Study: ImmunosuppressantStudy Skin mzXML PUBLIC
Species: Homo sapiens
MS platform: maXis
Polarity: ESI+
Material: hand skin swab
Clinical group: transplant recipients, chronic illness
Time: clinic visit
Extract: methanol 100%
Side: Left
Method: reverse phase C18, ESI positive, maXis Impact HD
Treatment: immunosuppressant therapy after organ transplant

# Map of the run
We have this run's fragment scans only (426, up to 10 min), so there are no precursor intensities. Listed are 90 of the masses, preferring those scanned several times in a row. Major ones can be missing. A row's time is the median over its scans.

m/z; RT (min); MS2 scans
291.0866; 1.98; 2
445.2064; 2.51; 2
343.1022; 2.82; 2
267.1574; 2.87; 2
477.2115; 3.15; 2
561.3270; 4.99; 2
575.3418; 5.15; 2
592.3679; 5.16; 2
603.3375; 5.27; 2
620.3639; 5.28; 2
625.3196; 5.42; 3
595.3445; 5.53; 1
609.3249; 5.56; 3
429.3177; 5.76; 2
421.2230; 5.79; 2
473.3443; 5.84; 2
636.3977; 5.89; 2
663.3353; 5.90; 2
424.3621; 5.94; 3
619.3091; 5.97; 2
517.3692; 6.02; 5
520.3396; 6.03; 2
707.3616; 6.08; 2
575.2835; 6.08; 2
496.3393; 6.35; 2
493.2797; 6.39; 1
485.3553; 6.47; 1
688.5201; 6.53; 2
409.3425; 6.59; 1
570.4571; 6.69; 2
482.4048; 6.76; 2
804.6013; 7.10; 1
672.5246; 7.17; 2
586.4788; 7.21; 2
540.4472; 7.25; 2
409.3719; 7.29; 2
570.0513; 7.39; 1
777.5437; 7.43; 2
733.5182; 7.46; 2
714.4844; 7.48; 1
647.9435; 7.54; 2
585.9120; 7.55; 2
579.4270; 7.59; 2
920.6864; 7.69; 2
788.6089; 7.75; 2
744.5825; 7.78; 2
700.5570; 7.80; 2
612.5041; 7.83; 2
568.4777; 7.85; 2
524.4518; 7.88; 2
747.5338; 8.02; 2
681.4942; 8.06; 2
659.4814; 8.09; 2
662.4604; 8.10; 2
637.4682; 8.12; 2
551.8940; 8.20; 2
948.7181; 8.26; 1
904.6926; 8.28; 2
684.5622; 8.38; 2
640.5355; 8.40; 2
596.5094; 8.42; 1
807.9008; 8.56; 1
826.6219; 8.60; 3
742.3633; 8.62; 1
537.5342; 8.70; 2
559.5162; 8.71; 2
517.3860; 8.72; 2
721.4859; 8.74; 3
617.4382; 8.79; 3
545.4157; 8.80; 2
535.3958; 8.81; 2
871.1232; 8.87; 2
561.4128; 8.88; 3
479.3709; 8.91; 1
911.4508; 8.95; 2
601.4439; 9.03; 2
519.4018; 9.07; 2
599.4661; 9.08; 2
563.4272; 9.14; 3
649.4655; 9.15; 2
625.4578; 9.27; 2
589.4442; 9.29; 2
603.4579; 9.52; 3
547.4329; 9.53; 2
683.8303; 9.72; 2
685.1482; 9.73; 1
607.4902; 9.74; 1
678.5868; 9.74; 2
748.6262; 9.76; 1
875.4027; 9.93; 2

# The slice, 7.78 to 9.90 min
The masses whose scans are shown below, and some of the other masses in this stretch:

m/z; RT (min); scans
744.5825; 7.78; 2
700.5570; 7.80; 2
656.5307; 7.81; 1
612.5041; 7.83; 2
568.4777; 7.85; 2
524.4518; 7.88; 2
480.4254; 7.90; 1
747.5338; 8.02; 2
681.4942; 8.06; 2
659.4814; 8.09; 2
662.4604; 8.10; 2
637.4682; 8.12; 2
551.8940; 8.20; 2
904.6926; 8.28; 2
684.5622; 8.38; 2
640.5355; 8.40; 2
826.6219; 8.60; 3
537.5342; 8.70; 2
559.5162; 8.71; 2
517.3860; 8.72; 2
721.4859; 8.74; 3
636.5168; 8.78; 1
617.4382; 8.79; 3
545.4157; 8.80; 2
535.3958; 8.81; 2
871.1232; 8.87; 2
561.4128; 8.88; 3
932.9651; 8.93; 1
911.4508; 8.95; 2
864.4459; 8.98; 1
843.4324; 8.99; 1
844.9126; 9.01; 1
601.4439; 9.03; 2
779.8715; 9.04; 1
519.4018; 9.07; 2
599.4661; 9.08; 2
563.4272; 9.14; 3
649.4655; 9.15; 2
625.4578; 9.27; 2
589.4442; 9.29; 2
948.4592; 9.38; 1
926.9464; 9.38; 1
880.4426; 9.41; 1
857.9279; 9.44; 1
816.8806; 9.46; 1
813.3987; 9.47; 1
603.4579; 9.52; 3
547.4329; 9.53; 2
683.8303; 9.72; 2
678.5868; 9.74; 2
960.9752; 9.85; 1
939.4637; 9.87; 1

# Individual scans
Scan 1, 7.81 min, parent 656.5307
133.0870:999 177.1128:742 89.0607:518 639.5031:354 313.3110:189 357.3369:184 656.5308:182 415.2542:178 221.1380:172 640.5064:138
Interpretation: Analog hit: Polidocanol | CCCCCCCCCCCCOCCOCCOCCOCCOCCOCCOCCOCCOCCO | [M+NH4]+ | delta +56.0626 | +C4H8. (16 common, 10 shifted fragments) So [M+NH4]+ of C34H70O10. Probably C4H8 more (longer chain); the site is not known. The scaffold is a hypothesis.

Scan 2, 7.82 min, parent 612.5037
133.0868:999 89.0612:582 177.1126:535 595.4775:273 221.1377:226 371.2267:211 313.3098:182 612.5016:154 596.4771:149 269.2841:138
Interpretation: Likely formula C32H66O9 ([M+NH4]+, ion C32H70NO9+).
Chance of each structure for C32H66O9 [M+NH4]+:
  CCCCCCCCCCCCCCCCOCCOCCOCCOCCOCCOCCOCCOCCO (0.48)
  not listed (0.52)

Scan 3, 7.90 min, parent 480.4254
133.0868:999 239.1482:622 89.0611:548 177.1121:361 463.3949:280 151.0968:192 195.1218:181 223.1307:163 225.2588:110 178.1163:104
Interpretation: Likely formula C26H54O6 ([M+NH4]+, ion C26H58NO6+).
Chance of each structure for C26H54O6 [M+NH4]+:
  2-[2-[2-[2-(2-hexadecoxyethoxy)ethoxy]ethoxy]ethoxy]ethanol, CCCCCCCCCCCCCCCCOCCOCCOCCOCCOCCO (0.52)
  not listed (0.48)

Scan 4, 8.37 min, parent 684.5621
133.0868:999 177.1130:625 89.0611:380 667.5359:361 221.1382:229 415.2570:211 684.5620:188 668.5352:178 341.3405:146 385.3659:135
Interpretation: Likely formula C36H74O10 ([M+NH4]+, ion C36H78NO10+).
Chance of each structure for C36H74O10 [M+NH4]+:
  CCCCCCCCCCCCCCCCCCOCCOCCOCCOCCOCCOCCOCCOCCOCCO (0.50)
  not listed (0.50)

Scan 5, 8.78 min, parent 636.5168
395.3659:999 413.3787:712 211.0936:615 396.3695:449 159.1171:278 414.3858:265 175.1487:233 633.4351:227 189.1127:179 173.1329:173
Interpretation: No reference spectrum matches. No confident formula. Small ions: 173.1329 C13H17+, 159.1171 C12H15+.

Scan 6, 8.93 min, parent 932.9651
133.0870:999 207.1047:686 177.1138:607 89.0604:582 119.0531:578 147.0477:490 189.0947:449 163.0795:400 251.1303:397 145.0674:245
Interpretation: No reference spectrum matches. No confident formula. Small ions: 89.0604 C4H9O2+.

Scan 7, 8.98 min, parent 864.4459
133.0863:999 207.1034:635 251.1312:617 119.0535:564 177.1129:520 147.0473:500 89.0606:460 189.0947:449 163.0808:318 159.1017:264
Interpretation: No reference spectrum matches. No confident formula. Small ions: 89.0606 C4H9O2+.

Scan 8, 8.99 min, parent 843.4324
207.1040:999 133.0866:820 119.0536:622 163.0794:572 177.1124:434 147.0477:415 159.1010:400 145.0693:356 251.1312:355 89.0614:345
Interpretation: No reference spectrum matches. No confident formula.

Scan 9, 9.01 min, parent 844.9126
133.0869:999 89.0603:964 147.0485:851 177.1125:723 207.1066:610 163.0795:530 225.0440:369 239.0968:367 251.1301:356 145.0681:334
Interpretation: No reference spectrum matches. No confident formula. Small ions: 89.0603 C4H9O2+.

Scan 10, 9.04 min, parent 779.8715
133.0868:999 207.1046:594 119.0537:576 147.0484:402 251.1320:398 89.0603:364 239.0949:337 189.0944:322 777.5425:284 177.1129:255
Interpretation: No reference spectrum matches. No confident formula. Small ions: 89.0603 C4H9O2+.

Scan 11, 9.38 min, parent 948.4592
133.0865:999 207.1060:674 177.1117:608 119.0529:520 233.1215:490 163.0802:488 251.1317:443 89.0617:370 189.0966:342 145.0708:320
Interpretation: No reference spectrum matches. No confident formula.

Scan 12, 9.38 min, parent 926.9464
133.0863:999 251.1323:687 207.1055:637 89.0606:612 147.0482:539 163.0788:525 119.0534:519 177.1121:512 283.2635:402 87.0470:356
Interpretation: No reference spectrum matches. No confident formula. Small ions: 89.0606 C4H9O2+.

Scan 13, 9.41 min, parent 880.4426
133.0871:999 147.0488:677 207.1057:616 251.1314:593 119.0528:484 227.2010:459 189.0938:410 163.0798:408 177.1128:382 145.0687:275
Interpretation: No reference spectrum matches. No confident formula.

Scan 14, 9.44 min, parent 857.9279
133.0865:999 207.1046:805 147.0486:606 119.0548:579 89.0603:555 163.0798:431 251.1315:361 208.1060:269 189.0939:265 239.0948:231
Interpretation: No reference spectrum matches. No confident formula. Small ions: 89.0603 C4H9O2+.

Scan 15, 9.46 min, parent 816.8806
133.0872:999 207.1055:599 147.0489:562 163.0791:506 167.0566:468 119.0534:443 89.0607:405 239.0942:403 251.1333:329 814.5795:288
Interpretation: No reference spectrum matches. No confident formula. Small ions: 89.0607 C4H9O2+.

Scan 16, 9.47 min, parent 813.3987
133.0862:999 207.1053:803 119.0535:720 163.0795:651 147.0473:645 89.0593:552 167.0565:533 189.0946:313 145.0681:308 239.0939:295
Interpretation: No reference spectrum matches. No confident formula. Small ions: 89.0593 C4H9O2+.

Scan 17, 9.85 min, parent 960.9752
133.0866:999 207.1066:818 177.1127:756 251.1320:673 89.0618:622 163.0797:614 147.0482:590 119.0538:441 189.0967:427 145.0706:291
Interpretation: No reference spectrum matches. No confident formula.

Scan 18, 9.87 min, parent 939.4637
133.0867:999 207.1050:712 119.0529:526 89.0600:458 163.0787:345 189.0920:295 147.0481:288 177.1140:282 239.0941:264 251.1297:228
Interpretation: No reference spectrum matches. No confident formula. Small ions: 89.0600 C4H9O2+.

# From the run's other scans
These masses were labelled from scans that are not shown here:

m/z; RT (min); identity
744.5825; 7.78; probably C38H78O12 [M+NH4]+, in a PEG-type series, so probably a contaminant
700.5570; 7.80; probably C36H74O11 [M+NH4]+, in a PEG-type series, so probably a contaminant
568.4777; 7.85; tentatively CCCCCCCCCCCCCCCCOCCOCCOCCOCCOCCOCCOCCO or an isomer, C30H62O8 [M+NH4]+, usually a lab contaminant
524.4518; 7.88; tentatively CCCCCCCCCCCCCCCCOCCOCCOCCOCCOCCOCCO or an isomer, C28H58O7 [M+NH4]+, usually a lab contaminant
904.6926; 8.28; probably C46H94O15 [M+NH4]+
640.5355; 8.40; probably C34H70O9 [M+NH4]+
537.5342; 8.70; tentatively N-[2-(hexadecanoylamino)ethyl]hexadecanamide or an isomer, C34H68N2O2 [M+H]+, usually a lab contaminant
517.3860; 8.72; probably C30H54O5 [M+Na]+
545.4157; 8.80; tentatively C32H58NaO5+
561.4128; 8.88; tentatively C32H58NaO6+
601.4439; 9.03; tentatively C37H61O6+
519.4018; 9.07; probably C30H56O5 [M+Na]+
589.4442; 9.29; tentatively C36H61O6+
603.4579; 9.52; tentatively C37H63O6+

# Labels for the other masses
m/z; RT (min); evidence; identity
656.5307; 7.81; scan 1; probably C34H70O10 [M+NH4]+, in a PEG-type series, so probably a contaminant
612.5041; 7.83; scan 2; probably C32H66O9 [M+NH4]+, in a PEG-type series, so probably a contaminant
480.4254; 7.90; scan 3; probably C26H54O6 [M+NH4]+, in a PEG-type series, so probably a contaminant
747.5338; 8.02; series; probably an ethoxylated polymer, in a series with steps of C2H4O
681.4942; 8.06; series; probably an ethoxylated polymer, in a series with steps of C2H4O
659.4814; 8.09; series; probably an ethoxylated polymer, in a series with steps of C2H4O
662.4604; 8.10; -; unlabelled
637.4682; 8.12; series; probably an ethoxylated polymer, in a series with steps of C2H4O
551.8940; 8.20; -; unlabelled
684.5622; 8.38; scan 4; probably C36H74O10 [M+NH4]+
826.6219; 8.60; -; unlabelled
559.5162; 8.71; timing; probably [M+Na]+ of the molecule that gives 537.5342 (tentatively N-[2-(hexadecanoylamino)ethyl]hexadecanamide or an isomer), usually a lab contaminant
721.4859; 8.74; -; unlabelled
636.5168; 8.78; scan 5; unlabelled
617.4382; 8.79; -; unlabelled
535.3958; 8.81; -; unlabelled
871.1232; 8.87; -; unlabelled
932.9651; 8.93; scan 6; unlabelled
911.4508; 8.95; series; probably an ethoxylated polymer, in a series with steps of C2H4O
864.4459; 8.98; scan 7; unlabelled
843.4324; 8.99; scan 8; unlabelled
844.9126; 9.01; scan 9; unlabelled
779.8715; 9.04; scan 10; unlabelled
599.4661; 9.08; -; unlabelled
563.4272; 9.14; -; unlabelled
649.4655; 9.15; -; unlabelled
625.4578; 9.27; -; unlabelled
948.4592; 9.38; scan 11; unlabelled
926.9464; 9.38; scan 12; unlabelled
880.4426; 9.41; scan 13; unlabelled
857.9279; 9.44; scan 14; unlabelled
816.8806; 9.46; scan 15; unlabelled
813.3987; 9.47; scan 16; unlabelled
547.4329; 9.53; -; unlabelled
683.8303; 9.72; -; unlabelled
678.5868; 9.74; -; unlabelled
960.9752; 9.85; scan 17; unlabelled
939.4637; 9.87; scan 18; unlabelled

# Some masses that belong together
- At 8.70 min, 2 masses probably come from one molecule, tentatively N-[2-(hexadecanoylamino)ethyl]hexadecanamide or an isomer (C34H68N2O2), usually a lab contaminant: 537.5342 [M+H]+ and 559.5162 [M+Na]+.